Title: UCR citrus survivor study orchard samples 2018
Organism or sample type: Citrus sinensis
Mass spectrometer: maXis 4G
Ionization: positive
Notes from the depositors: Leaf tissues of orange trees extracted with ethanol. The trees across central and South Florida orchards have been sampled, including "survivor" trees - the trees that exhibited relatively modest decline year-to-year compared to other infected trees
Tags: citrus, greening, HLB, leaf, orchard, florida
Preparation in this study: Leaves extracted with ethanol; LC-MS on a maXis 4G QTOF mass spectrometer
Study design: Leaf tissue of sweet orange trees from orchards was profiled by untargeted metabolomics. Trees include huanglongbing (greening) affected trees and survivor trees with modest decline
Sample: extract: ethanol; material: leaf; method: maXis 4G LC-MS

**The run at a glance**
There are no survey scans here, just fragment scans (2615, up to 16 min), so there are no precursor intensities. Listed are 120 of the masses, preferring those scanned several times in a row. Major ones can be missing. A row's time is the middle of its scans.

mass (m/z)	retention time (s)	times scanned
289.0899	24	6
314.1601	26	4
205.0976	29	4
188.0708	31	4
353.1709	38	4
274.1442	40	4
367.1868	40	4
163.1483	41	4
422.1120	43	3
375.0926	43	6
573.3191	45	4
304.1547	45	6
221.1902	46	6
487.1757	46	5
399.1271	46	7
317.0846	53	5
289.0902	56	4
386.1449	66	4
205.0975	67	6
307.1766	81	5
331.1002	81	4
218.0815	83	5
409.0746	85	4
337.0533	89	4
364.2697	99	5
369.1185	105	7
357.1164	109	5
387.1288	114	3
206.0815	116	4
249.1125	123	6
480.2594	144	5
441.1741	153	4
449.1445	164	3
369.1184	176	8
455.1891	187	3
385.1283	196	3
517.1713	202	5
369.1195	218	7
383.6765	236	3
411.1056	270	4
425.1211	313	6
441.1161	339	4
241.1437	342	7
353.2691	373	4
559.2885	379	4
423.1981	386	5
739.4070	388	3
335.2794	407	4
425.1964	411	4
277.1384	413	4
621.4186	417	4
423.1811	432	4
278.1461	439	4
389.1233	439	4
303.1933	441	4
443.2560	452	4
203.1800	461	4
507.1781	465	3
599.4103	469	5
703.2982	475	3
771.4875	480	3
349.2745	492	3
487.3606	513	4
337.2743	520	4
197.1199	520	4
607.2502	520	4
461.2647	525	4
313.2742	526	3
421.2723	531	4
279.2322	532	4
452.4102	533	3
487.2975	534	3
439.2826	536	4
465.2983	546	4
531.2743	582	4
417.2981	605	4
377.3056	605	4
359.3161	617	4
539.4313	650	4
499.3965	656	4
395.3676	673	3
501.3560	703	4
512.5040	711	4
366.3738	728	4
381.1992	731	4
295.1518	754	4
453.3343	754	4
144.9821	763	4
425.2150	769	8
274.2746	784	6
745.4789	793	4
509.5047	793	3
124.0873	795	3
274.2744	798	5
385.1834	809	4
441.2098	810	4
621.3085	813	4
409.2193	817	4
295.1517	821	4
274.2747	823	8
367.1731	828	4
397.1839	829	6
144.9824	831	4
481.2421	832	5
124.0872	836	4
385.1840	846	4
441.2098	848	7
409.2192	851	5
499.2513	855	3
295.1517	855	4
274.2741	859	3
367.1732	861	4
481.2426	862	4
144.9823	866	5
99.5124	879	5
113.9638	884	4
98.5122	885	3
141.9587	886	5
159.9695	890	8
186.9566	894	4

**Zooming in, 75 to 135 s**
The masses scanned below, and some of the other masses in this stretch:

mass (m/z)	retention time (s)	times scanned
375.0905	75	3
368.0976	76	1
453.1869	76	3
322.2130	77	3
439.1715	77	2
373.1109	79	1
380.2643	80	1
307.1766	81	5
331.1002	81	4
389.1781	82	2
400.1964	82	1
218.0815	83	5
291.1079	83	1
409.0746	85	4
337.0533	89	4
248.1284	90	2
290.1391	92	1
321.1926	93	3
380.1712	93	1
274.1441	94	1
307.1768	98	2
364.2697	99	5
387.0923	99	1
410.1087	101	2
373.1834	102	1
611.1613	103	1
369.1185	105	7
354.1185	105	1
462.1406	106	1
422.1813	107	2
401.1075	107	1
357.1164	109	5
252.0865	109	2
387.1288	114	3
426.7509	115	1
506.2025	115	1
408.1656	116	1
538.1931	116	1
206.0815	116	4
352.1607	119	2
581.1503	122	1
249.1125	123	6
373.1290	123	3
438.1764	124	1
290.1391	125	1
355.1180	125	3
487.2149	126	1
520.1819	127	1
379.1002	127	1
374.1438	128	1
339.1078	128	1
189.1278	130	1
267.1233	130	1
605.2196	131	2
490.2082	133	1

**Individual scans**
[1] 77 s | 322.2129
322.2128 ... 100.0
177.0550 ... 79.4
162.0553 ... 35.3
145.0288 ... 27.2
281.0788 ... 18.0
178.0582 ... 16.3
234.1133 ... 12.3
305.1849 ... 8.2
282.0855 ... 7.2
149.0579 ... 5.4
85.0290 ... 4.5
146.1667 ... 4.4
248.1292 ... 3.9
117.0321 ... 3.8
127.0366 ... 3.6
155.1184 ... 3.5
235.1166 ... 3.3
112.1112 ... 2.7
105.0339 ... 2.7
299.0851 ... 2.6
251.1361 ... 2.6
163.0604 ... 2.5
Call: Ion C17H28N3O3+, likely [M+H]+ of C17H27N3O3; structure open. Estimated probability 0.96.
Peaks: 85.0290: C4H5O2+; 145.0288: C9H5O2+; 155.1184: C8H15N2O+; 162.0553: C9H8NO2+; 177.0550: C10H9O3+; 234.1133: C13H16NO3+; 305.1849: C17H25N2O3+; 322.2128: C17H28N3O3+ precursor

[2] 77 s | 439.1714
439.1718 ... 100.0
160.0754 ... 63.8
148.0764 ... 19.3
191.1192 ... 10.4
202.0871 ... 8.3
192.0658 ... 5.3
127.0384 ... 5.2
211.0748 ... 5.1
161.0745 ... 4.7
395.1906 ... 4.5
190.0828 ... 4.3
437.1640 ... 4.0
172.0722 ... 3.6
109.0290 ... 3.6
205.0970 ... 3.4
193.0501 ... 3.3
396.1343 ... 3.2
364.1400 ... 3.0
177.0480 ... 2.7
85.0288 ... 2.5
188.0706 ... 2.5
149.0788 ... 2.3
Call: Ion C20H27N2O9+, likely [M+H]+ of C20H26N2O9; structure open. Estimated probability 0.96.
Structure candidates for C20H26N2O9 [M+H]+, most likely first: CNCCc1c[nH]c2ccc(OC3OC(COC(=O)CC(=O)O)C(O)C(O)C3O)cc12 (in silico), p=0.18; other, p=0.82
Peaks: 109.0290: C6H5O2+; 127.0384: C6H7O3+; 148.0764: C9H10NO+; 160.0754: C10H10NO+; 192.0658: C10H10NO3+; 193.0501: C10H9O4+; 202.0871: C12H12NO2+; 205.0970: C11H13N2O2+; 211.0748: C14H11O2+; 364.1400: C18H22NO7+; 439.1718: C20H27N2O9+ precursor

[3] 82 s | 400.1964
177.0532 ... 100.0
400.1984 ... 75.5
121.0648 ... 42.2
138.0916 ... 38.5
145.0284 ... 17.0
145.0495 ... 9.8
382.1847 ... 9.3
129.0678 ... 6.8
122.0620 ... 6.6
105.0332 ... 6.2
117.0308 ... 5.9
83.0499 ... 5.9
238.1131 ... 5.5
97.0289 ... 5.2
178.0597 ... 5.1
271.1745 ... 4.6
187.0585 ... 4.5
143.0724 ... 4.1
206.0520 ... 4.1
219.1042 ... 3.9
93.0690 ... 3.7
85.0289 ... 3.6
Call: Low-mass fragments fit 145.0495 C6H9O4+, 138.0916 C8H12NO+, 121.0648 C8H9O+, 97.0289 C5H5O2+.

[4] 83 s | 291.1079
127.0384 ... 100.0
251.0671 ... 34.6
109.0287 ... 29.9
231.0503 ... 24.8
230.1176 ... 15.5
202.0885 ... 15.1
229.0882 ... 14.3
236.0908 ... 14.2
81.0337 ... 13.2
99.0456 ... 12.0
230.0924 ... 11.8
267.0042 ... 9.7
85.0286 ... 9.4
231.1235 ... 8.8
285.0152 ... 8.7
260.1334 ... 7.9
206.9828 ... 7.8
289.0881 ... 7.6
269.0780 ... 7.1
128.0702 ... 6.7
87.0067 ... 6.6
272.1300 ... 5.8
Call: Low-mass fragments fit 109.0287 C6H5O2+, 85.0286 C4H5O2+, 81.0337 C5H5O+.

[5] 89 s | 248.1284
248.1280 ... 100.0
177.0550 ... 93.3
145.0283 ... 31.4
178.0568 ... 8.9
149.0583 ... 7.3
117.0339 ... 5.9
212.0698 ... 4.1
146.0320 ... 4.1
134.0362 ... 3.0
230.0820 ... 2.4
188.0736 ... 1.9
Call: Ion formula C14H18NO3+; adduct and structure open. Estimated probability 1.00. Class: Cinnamic acids and derivatives.
Peaks: 117.0339: C8H5O+; 145.0283: C9H5O2+; 177.0550: C10H9O3+; 248.1280: C14H18NO3+ precursor

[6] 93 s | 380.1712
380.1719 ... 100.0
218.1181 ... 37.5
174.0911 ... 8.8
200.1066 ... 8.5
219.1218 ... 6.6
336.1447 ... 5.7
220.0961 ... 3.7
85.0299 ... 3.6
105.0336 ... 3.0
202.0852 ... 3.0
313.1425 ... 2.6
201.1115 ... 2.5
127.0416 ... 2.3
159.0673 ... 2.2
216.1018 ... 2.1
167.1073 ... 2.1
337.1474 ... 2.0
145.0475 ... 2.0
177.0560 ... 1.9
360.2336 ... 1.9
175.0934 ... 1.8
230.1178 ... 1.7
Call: Ion C19H26NO7+, likely [M+H]+ of C19H25NO7; structure open. Estimated probability 0.93.
Peaks: 105.0336: C7H5O+; 167.1073: C10H15O2+; 174.0911: C11H12NO+; 200.1066: C13H14NO+; 216.1018: C13H14NO2+; 218.1181: C13H16NO2+; 220.0961: C12H14NO3+; 230.1178: C14H16NO2+; 336.1447: C17H22NO6+; 380.1719: C19H26NO7+ precursor

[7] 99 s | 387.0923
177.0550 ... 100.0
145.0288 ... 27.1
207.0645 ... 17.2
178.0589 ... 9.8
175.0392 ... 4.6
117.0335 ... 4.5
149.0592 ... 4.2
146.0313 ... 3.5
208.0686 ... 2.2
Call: Ion C16H19O11+, likely [M+H]+ of C16H18O11; structure open. Estimated probability 0.97.
Peaks: 117.0335: C8H5O+; 145.0288: C9H5O2+; 149.0592: C9H9O2+; 175.0392: C10H7O3+; 177.0550: C10H9O3+; 207.0645: C11H11O4+

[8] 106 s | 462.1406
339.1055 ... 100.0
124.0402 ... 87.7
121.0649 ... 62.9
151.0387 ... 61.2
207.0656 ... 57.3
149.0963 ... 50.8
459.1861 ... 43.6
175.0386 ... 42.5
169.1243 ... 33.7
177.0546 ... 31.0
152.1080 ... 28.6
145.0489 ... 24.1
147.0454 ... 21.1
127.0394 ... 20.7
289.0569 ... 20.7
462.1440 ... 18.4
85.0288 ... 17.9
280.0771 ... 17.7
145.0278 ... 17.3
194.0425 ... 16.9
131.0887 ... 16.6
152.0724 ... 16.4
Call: Low-mass fragments fit 149.0963 C10H13O+, 127.0394 C6H7O3+, 121.0649 C8H9O+, 85.0288 C4H5O2+.

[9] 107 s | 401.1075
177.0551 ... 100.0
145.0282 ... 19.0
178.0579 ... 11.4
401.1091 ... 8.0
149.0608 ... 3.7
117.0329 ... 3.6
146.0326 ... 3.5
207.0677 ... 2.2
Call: Ion C17H21O11+, likely [M+H]+ of C17H20O11; structure open. Estimated probability 0.96.
Peaks: 145.0282: C9H5O2+; 177.0551: C10H9O3+; 401.1091: C17H21O11+ precursor

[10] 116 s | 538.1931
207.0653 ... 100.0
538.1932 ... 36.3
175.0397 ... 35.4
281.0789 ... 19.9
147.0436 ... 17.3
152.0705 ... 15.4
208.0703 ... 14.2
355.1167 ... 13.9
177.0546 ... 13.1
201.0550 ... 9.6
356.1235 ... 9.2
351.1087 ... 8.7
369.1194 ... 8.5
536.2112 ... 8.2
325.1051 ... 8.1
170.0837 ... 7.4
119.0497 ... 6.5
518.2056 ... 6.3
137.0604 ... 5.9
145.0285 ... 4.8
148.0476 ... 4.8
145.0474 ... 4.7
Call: Ion C25H32NO12+, likely [M+H]+ of C25H31NO12; structure open. Estimated probability 0.96.
Structure candidates for C25H31NO12 [M+H]+, most likely first: COc1cc(C=CC(=O)OCC2OC(OCc3cnc(C)c(O)c3CO)C(O)C(O)C2O)cc(OC)c1O (in silico), p=0.18; other, p=0.82
Peaks: 119.0497: C8H7O+; 137.0604: C8H9O2+; 145.0285: C9H5O2+; 147.0436: C9H7O2+; 152.0705: C8H10NO2+; 175.0397: C10H7O3+; 177.0546: C10H9O3+; 201.0550: C12H9O3+; 207.0653: C11H11O4+; 351.1087: C17H19O8+; 355.1167: C20H19O6+; 369.1194: C17H21O9+; 538.1932: C25H32NO12+ precursor

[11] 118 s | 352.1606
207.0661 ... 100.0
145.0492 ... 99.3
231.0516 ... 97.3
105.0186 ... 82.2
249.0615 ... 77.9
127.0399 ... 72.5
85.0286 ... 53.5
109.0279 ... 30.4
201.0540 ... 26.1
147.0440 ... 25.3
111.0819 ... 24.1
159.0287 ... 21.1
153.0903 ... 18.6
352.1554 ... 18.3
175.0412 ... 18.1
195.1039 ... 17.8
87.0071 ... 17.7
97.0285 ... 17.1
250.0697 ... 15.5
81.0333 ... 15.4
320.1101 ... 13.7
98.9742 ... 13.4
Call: Ion C14H26NO9+, likely [M+NH4]+ of C14H22O9; structure open. Estimated probability 0.94.
Structure candidates for C14H22O9 [M+NH4]+, most likely first: CC(C)=CCOC1OC(COC(=O)CC(=O)O)C(O)C(O)C1O (in silico), p=0.08; C=CC(C)(C)OC1OC(COC(=O)CC(=O)O)C(O)C(O)C1O (in silico), p=0.03; other, p=0.89
Peaks: 81.0333: C5H5O+; 85.0286: C4H5O2+; 87.0071: C3H3O3+; 97.0285: C5H5O2+; 105.0186: C3H5O4+; 109.0279: C6H5O2+; 127.0399: C6H7O3+; 145.0492: C6H9O4+; 147.0440: C9H7O2+; 153.0903: C9H13O2+; 159.0287: C6H7O5+; 207.0661: C11H11O4+; 320.1101: C13H20O9+•

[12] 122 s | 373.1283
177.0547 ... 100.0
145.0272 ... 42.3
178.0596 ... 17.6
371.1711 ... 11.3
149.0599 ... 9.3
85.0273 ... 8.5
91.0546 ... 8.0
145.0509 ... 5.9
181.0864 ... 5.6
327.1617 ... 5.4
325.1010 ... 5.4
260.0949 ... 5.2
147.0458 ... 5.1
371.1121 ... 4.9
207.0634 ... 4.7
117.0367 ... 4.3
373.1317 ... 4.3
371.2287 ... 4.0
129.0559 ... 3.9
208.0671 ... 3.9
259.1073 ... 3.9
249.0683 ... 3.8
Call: Ion C20H21O7+, likely [M+H]+ of C20H20O7; structure open. Estimated probability 0.83. Class: Cinnamic acids and derivatives.
Structure candidates for C20H20O7 [M+H]+, most likely first: COc1ccc(C(=O)COC(=O)C=Cc2ccc(O)c(OC)c2)c(OC)c1, p=0.04; COc1cc(C=CC(=O)OC(Cc2ccc(C)c(O)c2)C(=O)O)ccc1O, p=0.04; COc1cc(C=CC(=O)OC(Cc2ccc(O)c(C)c2)C(=O)O)ccc1O, p=0.03; other, p=0.89
Peaks: 91.0546: C7H7+; 149.0599: C9H9O2+; 177.0547: C10H9O3+; 181.0864: C10H13O3+; 373.1317: C20H21O7+ precursor

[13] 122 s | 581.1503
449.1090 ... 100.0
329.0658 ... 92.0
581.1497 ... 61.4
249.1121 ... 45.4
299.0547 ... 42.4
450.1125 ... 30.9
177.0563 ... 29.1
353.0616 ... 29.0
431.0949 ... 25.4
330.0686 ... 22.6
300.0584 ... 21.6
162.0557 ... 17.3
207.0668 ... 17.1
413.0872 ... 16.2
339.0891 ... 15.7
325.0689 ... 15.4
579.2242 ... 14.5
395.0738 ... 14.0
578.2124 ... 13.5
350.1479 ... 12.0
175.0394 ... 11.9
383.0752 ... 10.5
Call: Ion formula C26H29O15+; adduct and structure open. A better scan would help confirm this. Estimated probability 0.98.
Peaks: 175.0394: C10H7O3+; 249.1121: C14H17O4+; 299.0547: C16H11O6+; 329.0658: C17H13O7+; 383.0752: C20H15O8+; 413.0872: C21H17O9+; 449.1090: C21H21O11+; 581.1497: C26H29O15+ precursor

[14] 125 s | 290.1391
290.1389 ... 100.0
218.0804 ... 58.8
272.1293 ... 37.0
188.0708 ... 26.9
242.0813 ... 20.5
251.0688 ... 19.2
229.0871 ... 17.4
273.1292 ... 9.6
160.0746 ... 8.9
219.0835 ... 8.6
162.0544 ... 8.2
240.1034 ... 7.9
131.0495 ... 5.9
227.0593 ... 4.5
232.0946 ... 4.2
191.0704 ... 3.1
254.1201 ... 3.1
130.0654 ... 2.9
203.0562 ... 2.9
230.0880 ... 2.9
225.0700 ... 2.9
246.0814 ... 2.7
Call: Ion C16H20NO4+, likely [M+H]+ of C16H19NO4; structure open. Estimated probability 0.87. Class: Quinolines and derivatives.
Structure candidates for C16H19NO4 [M+H]+, most likely first: Balfourodine, COc1cccc2c(=O)c3c(n(C)c12)OC(C(C)(C)O)C3, p=0.12; COc1cccc2c3c(c(=O)n(C)c12)CC(C(C)(C)O)O3, p=0.12; COc1c2c(nc3c(OC)cccc13)OC(C)(C)C(O)C2, p=0.07; COc1c2c(nc3c(OC)cccc13)OC(C(C)(C)O)C2, p=0.04; other, p=0.65
Peaks: 130.0654: C9H8N+; 131.0495: C9H7O+; 162.0544: C9H8NO2+; 188.0708: C11H10NO2+; 191.0704: C11H11O3+; 218.0804: C12H12NO3+; 242.0813: C14H12NO3+; 290.1389: C16H20NO4+ precursor

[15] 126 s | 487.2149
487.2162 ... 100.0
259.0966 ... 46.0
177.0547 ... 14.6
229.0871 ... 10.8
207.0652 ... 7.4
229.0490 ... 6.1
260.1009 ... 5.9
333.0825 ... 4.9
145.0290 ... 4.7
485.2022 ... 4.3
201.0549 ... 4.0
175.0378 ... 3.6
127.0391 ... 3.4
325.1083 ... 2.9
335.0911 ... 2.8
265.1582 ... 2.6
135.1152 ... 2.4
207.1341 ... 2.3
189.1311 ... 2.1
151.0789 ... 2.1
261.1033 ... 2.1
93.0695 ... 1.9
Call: Ion formula probably C21H36NaO11+. The call may need more than this one scan. Estimated probability 0.60.
Structure candidates for C21H36O11 [M+Na]+, most likely first: C=CC(C)(CCC=C(C)CO)OC1OC(COC2OCC(O)C(O)C2O)C(O)C(O)C1O, p=0.08; C=CC(C)(CCC=C(C)CO)OC1OC(COC2OCC(O)(CO)C2O)C(O)C(O)C1O, p=0.03; other, p=0.89
Peaks: 93.0695: C7H9+; 127.0391: C6H7O3+; 145.0290: C9H5O2+; 177.0547: C10H9O3+; 201.0549: C12H9O3+; 207.0652: C11H11O4+; 229.0490: C13H9O4+; 259.0966: C15H15O4+; 265.1582: C19H21O+; 333.0825: C13H17O10+; 487.2162: C21H36NaO11+ precursor

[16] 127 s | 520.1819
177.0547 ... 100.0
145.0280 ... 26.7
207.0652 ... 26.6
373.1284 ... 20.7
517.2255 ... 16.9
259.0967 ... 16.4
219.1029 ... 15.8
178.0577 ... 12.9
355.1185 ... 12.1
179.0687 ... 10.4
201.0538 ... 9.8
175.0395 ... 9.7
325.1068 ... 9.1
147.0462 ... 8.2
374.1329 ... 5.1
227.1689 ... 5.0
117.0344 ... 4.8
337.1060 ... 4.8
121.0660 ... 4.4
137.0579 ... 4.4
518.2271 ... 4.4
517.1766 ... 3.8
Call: Ion formula C25H30NO11+; adduct and structure open. Estimated probability 0.95. Class: Carboxylic acids and derivatives. A better scan would help confirm this.
Peaks: 117.0344: C8H5O+; 145.0280: C9H5O2+; 175.0395: C10H7O3+; 177.0547: C10H9O3+; 201.0538: C12H9O3+; 207.0652: C11H11O4+; 259.0967: C15H15O4+; 325.1068: C19H17O5+; 337.1060: C20H17O5+; 355.1185: C20H19O6+; 373.1284: C20H21O7+

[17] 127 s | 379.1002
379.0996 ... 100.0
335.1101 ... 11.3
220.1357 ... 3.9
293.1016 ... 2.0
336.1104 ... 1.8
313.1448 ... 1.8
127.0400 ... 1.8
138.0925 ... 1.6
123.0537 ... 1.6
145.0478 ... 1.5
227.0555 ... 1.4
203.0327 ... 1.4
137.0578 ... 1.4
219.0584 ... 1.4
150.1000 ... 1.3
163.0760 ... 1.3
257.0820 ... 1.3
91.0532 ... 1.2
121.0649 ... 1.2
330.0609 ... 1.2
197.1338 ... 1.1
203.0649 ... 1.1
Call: Ion formula probably C16H20NaO9+.

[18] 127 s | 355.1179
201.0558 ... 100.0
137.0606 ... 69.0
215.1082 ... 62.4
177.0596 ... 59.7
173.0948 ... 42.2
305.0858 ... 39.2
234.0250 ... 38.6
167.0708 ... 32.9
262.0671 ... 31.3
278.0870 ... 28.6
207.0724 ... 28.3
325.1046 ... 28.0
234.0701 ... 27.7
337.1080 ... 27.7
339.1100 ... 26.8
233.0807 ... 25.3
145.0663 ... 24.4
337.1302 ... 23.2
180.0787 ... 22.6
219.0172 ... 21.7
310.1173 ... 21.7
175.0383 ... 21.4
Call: Ion formula C20H19O6+; adduct and structure open. A better scan would help confirm this.

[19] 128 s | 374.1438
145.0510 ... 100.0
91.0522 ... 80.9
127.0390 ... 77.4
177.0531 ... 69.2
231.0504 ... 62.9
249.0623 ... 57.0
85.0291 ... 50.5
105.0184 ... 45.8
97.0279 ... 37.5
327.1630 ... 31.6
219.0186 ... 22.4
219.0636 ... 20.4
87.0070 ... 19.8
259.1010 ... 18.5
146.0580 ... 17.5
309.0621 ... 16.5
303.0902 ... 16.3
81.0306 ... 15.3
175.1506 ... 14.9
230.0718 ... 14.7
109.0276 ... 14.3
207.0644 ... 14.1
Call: Ion formula probably C16H24NO9+. A better scan would help confirm this.

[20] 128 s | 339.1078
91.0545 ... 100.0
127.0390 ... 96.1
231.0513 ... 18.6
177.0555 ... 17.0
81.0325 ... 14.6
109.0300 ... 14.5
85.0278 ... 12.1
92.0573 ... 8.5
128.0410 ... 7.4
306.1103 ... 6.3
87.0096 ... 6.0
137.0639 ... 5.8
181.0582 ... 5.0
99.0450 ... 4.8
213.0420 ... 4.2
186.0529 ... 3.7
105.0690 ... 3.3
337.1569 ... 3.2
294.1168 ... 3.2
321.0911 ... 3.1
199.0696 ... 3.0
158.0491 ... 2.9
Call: Ion formula probably C16H19O8+. A better scan would help confirm this. Estimated probability 0.81.
Peaks: 81.0325: C5H5O+; 85.0278: C4H5O2+; 91.0545: C7H7+; 99.0450: C5H7O2+; 127.0390: C6H7O3+; 177.0555: C10H9O3+

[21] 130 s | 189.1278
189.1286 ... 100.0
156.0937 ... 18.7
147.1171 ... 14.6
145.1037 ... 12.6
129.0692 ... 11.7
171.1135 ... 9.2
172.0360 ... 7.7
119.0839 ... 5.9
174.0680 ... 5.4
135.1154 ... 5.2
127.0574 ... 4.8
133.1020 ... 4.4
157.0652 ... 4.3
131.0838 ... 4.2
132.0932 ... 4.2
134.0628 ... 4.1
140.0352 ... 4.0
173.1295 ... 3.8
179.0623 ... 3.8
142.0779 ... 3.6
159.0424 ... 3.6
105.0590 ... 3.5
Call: Ion formula C13H17O+; adduct and structure open.

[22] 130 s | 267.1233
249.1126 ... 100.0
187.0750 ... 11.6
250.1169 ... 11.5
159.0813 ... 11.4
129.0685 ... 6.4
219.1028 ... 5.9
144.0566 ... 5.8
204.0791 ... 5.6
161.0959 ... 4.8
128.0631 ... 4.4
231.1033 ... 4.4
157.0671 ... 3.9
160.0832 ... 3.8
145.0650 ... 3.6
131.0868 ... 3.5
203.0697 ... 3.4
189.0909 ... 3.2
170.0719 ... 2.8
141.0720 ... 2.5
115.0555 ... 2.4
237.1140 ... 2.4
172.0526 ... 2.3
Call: Ion C14H19O5+, likely [M+H]+ of C14H18O5; structure open. Estimated probability 0.92.
Peaks: 159.0813: C11H11O+; 161.0959: C11H13O+; 187.0750: C12H11O2+; 249.1126: C14H17O4+

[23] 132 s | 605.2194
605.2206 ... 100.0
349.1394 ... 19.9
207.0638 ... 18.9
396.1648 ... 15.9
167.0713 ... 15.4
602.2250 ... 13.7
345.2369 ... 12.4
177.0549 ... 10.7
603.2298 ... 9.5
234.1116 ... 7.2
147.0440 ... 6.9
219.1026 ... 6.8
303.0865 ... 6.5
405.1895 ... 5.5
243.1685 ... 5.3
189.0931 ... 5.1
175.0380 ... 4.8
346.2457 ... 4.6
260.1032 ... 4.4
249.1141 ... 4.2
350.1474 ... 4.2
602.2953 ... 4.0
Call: Ion formula probably C28H38NaO13+. A better scan would help confirm this.

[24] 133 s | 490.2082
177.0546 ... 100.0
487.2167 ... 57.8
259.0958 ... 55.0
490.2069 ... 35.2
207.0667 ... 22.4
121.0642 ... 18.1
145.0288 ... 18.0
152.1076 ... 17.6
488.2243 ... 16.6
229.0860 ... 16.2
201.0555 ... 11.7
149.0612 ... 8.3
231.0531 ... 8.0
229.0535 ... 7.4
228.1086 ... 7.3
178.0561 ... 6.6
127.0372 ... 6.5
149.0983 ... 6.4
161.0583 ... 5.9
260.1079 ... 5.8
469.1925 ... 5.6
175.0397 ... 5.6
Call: Ion C25H32NO9+, likely [M+H]+ of C25H31NO9; structure open. Estimated probability 0.80.
Structure candidates for C25H31NO9 [M+H]+, most likely first: CNCCc1ccc(OC2OC(COC(=O)C=Cc3ccc(O)c(OC)c3)C(O)C(O)C2O)cc1 (in silico), p=0.18; other, p=0.82
Peaks: 121.0642: C8H9O+; 145.0288: C9H5O2+; 152.1076: C9H14NO+; 175.0397: C10H7O3+; 177.0546: C10H9O3+; 201.0555: C12H9O3+; 228.1086: C7H18NO7+; 229.0860: C14H13O3+; 259.0958: C15H15O4+; 260.1079: C18H14NO+; 490.2069: C25H32NO9+ precursor

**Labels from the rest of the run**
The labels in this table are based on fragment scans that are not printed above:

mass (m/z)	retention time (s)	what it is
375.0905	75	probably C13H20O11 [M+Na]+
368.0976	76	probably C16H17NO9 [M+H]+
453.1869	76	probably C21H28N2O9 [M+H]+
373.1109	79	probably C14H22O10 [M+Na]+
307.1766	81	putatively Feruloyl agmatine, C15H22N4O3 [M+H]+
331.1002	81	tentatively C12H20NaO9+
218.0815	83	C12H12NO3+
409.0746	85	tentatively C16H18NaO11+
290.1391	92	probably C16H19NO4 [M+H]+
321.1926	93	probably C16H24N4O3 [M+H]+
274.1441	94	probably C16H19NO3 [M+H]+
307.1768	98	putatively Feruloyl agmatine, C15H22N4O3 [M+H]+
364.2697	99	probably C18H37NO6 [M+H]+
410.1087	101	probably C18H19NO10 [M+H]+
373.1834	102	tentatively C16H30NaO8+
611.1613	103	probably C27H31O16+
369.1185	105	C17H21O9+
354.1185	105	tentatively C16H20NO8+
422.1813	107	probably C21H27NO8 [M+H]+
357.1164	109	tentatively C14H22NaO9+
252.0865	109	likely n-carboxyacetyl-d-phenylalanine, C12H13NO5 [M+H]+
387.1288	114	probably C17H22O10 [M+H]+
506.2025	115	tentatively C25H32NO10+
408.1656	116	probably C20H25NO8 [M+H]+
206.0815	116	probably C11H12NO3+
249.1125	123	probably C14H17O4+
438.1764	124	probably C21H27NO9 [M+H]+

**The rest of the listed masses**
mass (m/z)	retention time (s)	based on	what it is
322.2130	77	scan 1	probably C17H27N3O3 [M+H]+
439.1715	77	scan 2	probably C20H26N2O9 [M+H]+
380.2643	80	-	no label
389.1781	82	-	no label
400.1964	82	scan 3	no label
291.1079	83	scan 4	no label
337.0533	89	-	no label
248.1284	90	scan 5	C14H18NO3+
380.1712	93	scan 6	probably C19H25NO7 [M+H]+
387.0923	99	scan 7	probably C16H18O11 [M+H]+
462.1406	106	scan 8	no label
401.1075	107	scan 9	probably C17H20O11 [M+H]+
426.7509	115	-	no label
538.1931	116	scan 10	probably C25H31NO12 [M+H]+
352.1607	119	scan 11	probably C14H22O9 [M+NH4]+
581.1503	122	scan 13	probably C26H29O15+
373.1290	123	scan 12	probably C20H20O7 [M+H]+
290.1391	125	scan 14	probably C16H19NO4 [M+H]+
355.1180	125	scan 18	probably C20H19O6+
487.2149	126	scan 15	tentatively C21H36NaO11+
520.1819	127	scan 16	probably C25H30NO11+
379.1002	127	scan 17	tentatively C16H20NaO9+
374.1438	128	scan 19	tentatively C16H24NO9+
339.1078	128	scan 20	tentatively C16H19O8+
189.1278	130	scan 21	probably C13H17O+
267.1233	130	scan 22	probably C14H18O5 [M+H]+
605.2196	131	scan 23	tentatively C28H38NaO13+
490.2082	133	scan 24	probably C25H31NO9 [M+H]+